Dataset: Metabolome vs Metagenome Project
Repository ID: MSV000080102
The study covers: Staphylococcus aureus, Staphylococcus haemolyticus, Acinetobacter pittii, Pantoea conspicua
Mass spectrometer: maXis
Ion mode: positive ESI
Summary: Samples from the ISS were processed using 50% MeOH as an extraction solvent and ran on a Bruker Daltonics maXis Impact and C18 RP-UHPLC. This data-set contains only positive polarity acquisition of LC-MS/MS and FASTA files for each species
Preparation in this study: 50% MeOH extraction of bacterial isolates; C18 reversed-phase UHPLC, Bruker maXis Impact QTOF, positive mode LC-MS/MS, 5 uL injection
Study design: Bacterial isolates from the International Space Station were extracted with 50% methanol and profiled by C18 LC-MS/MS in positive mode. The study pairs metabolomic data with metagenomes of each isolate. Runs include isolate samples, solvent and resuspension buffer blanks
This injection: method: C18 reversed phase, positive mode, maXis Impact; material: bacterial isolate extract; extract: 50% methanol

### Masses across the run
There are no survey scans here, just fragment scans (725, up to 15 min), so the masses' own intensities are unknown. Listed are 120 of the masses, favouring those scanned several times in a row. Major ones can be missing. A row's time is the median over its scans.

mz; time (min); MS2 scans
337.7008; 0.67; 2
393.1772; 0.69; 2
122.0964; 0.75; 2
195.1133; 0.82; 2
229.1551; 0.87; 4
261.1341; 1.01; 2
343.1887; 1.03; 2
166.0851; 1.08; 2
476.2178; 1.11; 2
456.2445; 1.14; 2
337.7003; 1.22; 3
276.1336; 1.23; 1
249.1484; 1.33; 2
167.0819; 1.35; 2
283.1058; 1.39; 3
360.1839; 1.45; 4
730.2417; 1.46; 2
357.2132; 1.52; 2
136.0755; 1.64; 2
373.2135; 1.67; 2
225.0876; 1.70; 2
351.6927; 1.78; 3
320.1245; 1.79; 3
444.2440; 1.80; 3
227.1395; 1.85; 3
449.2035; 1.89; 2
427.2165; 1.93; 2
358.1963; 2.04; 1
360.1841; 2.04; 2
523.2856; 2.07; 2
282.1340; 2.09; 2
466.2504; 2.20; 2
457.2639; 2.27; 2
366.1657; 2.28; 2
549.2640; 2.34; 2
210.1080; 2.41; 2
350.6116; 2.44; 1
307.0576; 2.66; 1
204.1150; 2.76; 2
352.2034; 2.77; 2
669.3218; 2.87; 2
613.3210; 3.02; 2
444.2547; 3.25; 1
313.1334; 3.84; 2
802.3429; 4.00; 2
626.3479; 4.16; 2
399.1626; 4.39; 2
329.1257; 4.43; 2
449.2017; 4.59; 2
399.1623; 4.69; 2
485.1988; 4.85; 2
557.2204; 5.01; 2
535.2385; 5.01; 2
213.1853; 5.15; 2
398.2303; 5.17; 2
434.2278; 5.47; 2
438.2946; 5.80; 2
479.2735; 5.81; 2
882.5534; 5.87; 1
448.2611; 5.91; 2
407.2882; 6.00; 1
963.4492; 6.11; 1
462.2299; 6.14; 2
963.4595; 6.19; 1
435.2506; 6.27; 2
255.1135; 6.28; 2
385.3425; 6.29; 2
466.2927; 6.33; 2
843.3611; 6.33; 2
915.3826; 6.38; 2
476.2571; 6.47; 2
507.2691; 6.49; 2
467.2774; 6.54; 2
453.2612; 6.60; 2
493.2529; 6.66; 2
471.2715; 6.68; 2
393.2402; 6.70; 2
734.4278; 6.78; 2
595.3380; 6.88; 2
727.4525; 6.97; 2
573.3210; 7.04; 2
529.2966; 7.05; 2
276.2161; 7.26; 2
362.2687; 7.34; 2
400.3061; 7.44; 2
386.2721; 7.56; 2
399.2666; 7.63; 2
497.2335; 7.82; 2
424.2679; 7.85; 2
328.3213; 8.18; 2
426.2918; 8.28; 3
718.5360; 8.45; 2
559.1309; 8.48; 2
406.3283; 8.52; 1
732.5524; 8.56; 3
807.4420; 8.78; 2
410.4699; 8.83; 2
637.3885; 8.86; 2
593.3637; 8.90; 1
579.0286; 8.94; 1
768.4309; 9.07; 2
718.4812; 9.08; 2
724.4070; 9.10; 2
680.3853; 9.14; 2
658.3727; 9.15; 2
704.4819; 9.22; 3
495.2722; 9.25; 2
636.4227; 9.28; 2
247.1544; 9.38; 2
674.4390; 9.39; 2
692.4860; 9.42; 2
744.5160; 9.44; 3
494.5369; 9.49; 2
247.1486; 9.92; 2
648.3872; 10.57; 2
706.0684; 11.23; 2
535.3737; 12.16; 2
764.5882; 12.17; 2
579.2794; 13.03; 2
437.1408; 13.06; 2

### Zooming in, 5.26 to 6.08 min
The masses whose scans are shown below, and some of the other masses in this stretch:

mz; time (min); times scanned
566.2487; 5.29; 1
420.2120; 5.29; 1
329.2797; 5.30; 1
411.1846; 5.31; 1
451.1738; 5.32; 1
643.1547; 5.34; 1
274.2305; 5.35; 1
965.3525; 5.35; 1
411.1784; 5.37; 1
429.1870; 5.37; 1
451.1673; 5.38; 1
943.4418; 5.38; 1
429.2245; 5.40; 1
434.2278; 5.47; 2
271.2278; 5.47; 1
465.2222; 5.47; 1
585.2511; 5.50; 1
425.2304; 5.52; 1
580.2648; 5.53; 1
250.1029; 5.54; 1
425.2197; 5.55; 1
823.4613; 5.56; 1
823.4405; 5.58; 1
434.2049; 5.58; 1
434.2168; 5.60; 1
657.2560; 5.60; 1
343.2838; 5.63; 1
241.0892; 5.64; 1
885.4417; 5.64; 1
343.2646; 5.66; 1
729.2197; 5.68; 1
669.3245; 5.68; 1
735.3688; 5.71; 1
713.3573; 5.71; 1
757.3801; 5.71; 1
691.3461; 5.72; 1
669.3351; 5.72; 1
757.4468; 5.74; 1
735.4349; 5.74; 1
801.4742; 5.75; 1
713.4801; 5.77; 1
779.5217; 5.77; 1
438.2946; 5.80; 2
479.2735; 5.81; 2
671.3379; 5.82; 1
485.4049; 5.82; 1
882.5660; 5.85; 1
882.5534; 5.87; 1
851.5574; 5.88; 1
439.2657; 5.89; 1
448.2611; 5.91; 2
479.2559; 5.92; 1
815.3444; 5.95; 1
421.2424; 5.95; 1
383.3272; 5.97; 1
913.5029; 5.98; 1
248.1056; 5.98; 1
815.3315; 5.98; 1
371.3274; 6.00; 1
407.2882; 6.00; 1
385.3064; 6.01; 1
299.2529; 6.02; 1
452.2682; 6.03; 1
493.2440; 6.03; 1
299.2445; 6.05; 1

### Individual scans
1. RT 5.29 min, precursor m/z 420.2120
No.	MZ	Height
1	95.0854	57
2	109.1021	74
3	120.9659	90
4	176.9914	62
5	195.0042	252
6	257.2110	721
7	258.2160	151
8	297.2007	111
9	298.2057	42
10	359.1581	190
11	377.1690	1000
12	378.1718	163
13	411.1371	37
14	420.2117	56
Probably LPE 12:0, C17H36NO7P, as [M+Na]+.
Annotated peaks:
- 95.0854 C7H11+
- 176.9914 C3H7NaO5P+
- 257.2110 C15H29O3+ (C2H7NNaO4P lost)
- 359.1581 C15H29NaO6P+ (C2H7NO lost)
- 377.1690 C15H31NaO7P+ (C2H5N lost)
- 420.2117 C17H36NNaO7P+ (precursor)

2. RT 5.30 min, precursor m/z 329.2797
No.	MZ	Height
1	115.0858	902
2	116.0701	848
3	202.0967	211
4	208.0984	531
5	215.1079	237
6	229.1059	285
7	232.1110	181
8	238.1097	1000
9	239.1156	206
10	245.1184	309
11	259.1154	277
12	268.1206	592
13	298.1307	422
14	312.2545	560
The ion is C18H37N2O3+. Some main peaks are unassigned, so the spectrum may be mixed.

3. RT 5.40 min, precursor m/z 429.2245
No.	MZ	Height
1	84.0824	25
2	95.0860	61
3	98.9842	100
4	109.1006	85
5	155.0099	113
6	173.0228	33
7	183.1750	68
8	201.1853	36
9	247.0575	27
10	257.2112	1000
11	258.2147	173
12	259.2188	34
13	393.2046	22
A weak lead: LPG 12:0, C18H37O9P, [M+H]+.
Annotated peaks:
- 95.0860 C7H11+
- 98.9842 H4O4P+
- 109.1006 C8H13+
- 155.0099 C3H8O5P+
- 183.1750 C12H23O+
- 257.2112 C15H29O3+ (C3H9O6P lost)

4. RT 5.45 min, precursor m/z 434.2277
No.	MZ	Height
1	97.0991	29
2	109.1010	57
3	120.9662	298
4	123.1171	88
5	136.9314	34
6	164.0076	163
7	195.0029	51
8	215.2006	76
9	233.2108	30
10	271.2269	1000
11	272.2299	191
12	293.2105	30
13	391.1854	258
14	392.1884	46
[M+Na]+ of LPE 13:0, C18H38NO7P.
Annotated peaks:
- 109.1010 C8H13+
- 123.1171 C9H15+
- 164.0076 C2H8NNaO4P+
- 195.0029 C3H9NaO6P+
- 215.2006 C13H27O2+
- 271.2269 C16H31O3+ (C2H7NNaO4P lost)
- 391.1854 C16H33NaO7P+ (C2H5N lost)

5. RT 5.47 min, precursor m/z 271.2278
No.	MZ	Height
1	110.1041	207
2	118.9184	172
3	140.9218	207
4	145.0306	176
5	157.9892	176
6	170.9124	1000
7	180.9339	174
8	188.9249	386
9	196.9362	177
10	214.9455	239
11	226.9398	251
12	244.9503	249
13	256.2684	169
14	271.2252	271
Formula: undetermined. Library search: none.

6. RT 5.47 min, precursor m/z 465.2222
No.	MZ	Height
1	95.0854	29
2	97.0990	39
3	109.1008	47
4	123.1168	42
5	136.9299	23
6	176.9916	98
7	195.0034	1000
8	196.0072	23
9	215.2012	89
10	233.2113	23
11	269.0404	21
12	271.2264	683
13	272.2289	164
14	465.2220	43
Likely formula C19H39O9P ([M+Na]+, ion C19H39NaO9P+). Class: Glycerophospholipids.
Annotated peaks:
- 109.1008 C8H13+
- 123.1168 C9H15+
- 176.9916 C3H7NaO5P+
- 195.0034 C3H9NaO6P+
- 215.2012 C13H27O2+
- 271.2264 C16H31O3+ (C3H8NaO6P lost)
- 465.2220 C19H39NaO9P+ (precursor)

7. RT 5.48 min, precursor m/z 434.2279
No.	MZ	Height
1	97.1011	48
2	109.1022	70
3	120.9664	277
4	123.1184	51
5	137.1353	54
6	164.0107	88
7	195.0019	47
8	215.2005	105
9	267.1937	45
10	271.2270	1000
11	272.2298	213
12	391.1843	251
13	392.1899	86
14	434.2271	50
Probably LPE 13:0, C18H38NO7P, as [M+Na]+.
Annotated peaks:
- 97.1011 C7H13+
- 195.0019 C3H9NaO6P+
- 215.2005 C13H27O2+
- 271.2270 C16H31O3+ (C2H7NNaO4P lost)
- 391.1843 C16H33NaO7P+ (C2H5N lost)
- 434.2271 C18H38NNaO7P+ (precursor)

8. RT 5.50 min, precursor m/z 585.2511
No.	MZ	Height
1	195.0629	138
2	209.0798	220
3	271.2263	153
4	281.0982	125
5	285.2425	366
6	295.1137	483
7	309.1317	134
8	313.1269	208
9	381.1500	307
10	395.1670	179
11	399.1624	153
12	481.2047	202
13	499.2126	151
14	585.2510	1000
Likely formula C26H42O13 ([M+Na]+, ion C26H42NaO13+).
Annotated peaks:
- 195.0629 C8H12NaO4+
- 209.0798 C11H13O4+
- 271.2263 C16H31O3+
- 281.0982 C12H18NaO6+
- 285.2425 C17H33O3+
- 295.1137 C13H20NaO6+
- 381.1500 C17H26NaO8+
- 395.1670 C18H28NaO8+ (C8H14O5 lost)
- 499.2126 C22H36NaO11+ (C4H6O2 lost)
- 585.2510 C26H42NaO13+ (precursor)

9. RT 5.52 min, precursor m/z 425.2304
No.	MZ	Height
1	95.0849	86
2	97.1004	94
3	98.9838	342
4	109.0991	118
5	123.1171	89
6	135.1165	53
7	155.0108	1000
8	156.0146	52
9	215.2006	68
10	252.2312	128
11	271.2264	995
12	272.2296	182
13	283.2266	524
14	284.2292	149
Best ion formula, uncertain: C19H38O8P+. Class: Glycerophospholipids.
Annotated peaks:
- 95.0849 C7H11+
- 97.1004 C7H13+
- 98.9838 H4O4P+
- 123.1171 C9H15+
- 135.1165 C10H15+
- 155.0108 C3H8O5P+
- 215.2006 C13H27O2+
- 271.2264 C16H31O3+ (C3H7O5P lost)
- 283.2266 C17H31O3+ (C2H7O5P lost)

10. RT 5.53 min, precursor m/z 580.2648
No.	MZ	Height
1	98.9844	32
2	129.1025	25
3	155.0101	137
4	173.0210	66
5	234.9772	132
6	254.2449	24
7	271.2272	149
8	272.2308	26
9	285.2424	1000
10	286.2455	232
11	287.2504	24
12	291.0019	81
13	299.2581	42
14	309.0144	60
The ion is C22H48NO12P2+. Class: Glycerophospholipids.
Annotated peaks:
- 155.0101 C3H8O5P+
- 173.0210 C3H10O6P+
- 234.9772 C3H9O8P2+
- 271.2272 C16H31O3+
- 285.2424 C17H33O3+
- 291.0019 C6H13O9P2+
- 299.2581 C18H35O3+

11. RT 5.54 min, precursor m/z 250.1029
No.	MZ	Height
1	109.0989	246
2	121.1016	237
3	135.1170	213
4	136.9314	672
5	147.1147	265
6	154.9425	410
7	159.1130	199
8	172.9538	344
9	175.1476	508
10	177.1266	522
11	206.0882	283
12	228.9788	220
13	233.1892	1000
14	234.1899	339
Small ions: 135.1170 C10H15+, 121.1016 C9H13+. Formula: undetermined. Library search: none.

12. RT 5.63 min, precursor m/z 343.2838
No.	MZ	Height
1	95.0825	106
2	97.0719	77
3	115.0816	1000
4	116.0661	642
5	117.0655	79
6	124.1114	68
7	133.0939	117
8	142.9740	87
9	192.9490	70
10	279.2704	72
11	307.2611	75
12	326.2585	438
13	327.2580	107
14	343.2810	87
Small ions: 124.1114 C8H14N+, 117.0655 C4H9N2O2+. Formula: undetermined. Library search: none.

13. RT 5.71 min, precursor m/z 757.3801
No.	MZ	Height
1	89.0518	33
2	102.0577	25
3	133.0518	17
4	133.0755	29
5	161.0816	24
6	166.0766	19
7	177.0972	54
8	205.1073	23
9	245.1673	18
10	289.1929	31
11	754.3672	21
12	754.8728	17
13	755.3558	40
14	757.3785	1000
Small ions: 133.0755 C8H9N2+. Formula: undetermined. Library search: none.

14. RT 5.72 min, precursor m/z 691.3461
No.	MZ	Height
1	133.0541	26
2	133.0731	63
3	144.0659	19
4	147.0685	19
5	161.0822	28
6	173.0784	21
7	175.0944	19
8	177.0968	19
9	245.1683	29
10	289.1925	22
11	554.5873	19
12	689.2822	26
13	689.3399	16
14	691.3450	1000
Small ions: 144.0659 C6H10NO3+. Formula: undetermined. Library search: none.

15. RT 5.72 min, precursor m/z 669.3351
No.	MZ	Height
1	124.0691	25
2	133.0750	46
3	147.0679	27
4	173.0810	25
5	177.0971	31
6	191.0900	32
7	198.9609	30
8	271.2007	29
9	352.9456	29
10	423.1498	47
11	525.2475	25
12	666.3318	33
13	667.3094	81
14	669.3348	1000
Small ions: 133.0750 C8H9N2+. Formula: undetermined. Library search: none.

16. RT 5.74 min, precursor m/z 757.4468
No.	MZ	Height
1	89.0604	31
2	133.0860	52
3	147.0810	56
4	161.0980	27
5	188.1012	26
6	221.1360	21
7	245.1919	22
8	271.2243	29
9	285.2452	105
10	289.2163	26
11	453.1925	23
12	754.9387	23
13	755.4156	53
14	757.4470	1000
Small ions: 133.0860 C6H13O3+, 89.0604 C4H9O2+. Often a marker: 133.0860 (polyethylene glycol unit), 89.0604 (polyethylene glycol unit); isomers are possible. Formula: undetermined. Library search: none.

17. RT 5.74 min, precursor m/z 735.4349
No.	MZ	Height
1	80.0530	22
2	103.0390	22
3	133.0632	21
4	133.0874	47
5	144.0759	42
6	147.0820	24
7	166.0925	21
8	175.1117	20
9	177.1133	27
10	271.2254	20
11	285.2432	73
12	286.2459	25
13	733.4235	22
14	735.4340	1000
Small ions: 144.0759 C5H10N3O2+, 103.0390 C4H7O3+. Formula: undetermined. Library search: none.

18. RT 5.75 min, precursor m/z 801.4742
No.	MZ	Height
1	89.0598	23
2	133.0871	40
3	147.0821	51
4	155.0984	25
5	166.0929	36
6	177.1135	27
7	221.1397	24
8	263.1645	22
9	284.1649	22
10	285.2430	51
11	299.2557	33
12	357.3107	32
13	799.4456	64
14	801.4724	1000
Small ions: 89.0598 C4H9O2+. Often a marker: 89.0598 (polyethylene glycol unit); isomers are possible. Formula: undetermined. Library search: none.

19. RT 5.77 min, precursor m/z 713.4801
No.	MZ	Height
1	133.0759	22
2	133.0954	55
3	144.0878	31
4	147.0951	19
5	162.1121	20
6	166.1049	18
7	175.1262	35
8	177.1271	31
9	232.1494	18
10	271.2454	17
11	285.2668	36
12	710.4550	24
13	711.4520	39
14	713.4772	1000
Small ions: 133.0759 C8H9N2+. Formula: undetermined. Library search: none.

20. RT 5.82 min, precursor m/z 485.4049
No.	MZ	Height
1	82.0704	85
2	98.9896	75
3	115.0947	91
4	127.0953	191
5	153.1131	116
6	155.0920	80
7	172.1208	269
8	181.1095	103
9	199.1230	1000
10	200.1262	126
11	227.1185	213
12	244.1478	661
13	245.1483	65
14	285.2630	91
Small ions: 155.0920 C6H11N4O+, 153.1131 C7H13N4+. Formula: undetermined. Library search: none.

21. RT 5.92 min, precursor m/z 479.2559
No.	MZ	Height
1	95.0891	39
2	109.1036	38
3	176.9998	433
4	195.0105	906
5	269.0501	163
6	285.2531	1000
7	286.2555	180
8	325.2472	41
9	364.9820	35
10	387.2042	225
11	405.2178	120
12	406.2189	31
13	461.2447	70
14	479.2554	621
Candidate ion formulas, none certain: C25H39N2O5S+ 0.09. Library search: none.

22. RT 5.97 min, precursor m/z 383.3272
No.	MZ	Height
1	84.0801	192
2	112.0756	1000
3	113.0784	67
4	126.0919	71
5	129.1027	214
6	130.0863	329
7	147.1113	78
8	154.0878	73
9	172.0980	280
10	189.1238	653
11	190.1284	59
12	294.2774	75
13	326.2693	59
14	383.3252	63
Best ion formula, uncertain: C22H43N2O3+.
Annotated peaks:
- 84.0801 C5H10N+
- 112.0756 C6H10NO+
- 126.0919 C7H12NO+
- 129.1027 C6H13N2O+
- 130.0863 C6H12NO2+
- 189.1238 C8H17N2O3+ (C14H26 lost)
- 294.2774 C19H36NO+ (C3H7NO2 lost)
- 326.2693 C19H36NO3+ (C3H7N lost)
- 383.3252 C22H43N2O3+ (precursor)

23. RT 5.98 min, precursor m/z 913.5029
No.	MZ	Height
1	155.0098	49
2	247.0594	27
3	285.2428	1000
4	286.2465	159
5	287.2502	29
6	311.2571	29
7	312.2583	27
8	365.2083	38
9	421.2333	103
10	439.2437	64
A weak lead: LPG 14:0, C20H41O9P, [2M+H]+. Another ion of the same compound would help confirm this.
Annotated peaks:
- 155.0098 C3H8O5P+
- 285.2428 C17H33O3+
- 421.2333 C20H38O7P+

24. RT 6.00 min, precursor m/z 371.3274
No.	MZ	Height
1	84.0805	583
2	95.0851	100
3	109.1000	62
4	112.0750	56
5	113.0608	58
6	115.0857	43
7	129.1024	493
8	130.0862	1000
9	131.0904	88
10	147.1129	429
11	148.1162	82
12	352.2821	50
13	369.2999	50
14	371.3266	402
C21H42N2O3, [M+H]+: C(CCCCN)(NC(=O)CCCCCCCCCCCCCC)C(=O)O or an isomer (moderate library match). Chain, branch and double-bond positions are not determined.
Annotated peaks:
- 84.0805 C5H10N+
- 95.0851 C7H11+
- 112.0750 C6H10NO+
- 129.1024 C6H13N2O+
- 130.0862 C6H12NO2+
- 147.1129 C6H15N2O2+
- 371.3266 C21H43N2O3+ (precursor)

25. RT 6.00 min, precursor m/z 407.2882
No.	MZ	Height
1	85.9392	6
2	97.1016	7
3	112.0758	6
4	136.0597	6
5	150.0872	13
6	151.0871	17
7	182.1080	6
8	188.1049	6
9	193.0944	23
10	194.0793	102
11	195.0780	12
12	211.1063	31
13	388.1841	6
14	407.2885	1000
Likely formula C21H40N2O4 ([M+Na]+, ion C21H40N2NaO4+).
Annotated peaks:
- 97.1016 C7H13+
- 112.0758 C6H10NO+
- 136.0597 C4H10NO4+
- 151.0871 C8H11N2O+
- 188.1049 C10H15NNaO+
- 193.0944 C8H14N2NaO2+
- 194.0793 C8H13NNaO3+
- 407.2885 C21H40N2NaO4+ (precursor)

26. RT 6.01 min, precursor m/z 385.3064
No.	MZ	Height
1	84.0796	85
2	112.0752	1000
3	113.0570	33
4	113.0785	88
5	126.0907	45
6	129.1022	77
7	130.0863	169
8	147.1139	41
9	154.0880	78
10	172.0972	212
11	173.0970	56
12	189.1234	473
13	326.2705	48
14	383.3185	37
Comes out with scan 25, and together they fit one molecule, C21H40N2O4, as [M+Na]+ there and [M+H]+ here. So this ion is probably C21H41N2O4+.
Annotated peaks:
- 112.0752 C6H10NO+
- 126.0907 C7H12NO+
- 129.1022 C6H13N2O+
- 130.0863 C6H12NO2+
- 172.0972 C8H14NO3+
- 189.1234 C8H17N2O3+ (C13H24O lost)
- 326.2705 C19H36NO3+ (C2H5NO lost)

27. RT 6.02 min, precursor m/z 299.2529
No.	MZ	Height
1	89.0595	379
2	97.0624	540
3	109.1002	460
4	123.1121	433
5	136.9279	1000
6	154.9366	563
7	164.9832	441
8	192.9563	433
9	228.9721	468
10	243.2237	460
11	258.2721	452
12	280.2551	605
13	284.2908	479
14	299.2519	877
Small ions: 89.0595 C4H9O2+. Often a marker: 89.0595 (polyethylene glycol unit); isomers are possible. Formula: undetermined. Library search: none.

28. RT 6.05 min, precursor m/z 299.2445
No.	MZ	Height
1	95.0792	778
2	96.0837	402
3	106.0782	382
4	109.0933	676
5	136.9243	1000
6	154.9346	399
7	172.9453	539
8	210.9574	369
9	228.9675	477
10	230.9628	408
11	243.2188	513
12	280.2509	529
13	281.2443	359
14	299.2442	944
Formula: undetermined. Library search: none.

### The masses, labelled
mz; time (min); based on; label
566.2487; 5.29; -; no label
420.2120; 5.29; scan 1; likely LPE 12:0, C17H36NO7P [M+Na]+, often an added standard
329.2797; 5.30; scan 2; probably C18H37N2O3+ (the spectrum may be mixed)
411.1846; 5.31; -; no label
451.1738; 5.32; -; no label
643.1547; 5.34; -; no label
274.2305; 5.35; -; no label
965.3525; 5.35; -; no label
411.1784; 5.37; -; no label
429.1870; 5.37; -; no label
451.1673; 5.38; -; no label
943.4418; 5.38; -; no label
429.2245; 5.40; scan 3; tentatively LPG 12:0, C18H37O9P [M+H]+
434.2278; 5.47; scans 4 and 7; LPE 13:0, C18H38NO7P [M+Na]+
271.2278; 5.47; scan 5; no label
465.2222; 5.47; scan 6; probably C19H39O9P [M+Na]+
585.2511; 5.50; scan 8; probably C26H42O13 [M+Na]+
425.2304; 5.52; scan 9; tentatively C19H38O8P+
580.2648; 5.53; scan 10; C22H48NO12P2+
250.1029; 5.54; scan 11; no label
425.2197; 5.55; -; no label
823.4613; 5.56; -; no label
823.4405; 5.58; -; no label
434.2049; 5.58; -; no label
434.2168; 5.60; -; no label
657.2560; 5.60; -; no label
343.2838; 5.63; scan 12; no label
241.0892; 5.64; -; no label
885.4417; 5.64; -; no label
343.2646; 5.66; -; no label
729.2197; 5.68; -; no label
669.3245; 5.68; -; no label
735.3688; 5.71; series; likely an ethoxylated polymer, in a series 44.026 Da apart in neutral mass
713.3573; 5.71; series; likely an ethoxylated polymer, in a series 44.026 Da apart in neutral mass
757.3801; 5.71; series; likely an ethoxylated polymer, in a series 44.026 Da apart in neutral mass
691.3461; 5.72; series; likely an ethoxylated polymer, in a series 44.026 Da apart in neutral mass
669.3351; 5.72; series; likely an ethoxylated polymer, in a series 44.026 Da apart in neutral mass
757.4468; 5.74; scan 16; no label
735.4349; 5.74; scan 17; no label
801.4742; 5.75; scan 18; no label
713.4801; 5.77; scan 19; no label
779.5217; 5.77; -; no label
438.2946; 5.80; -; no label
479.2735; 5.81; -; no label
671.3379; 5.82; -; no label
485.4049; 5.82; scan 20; no label
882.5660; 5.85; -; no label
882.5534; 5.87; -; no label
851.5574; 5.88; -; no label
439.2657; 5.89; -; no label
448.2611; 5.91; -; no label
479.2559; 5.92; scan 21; no label
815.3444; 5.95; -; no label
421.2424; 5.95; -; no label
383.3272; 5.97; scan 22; tentatively C22H43N2O3+
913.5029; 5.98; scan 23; tentatively LPG 14:0, C20H41O9P [2M+H]+
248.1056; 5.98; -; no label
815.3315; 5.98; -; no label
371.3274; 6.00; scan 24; tentatively CCCCCCCCCCCCCCC(=O)NC(CCCCN)C(=O)O or an isomer, C21H42N2O3 [M+H]+
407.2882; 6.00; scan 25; probably C21H40N2O4 [M+Na]+
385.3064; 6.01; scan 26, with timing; probably [M+H]+ of the molecule that gives 407.2882 (C21H40N2O4)
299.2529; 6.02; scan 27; no label
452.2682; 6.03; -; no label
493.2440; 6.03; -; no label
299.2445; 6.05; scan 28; no label

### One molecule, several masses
- At 6.00 min, 2 masses probably come from one molecule, C21H40N2O4: 407.2882 [M+Na]+ and 385.3064 [M+H]+.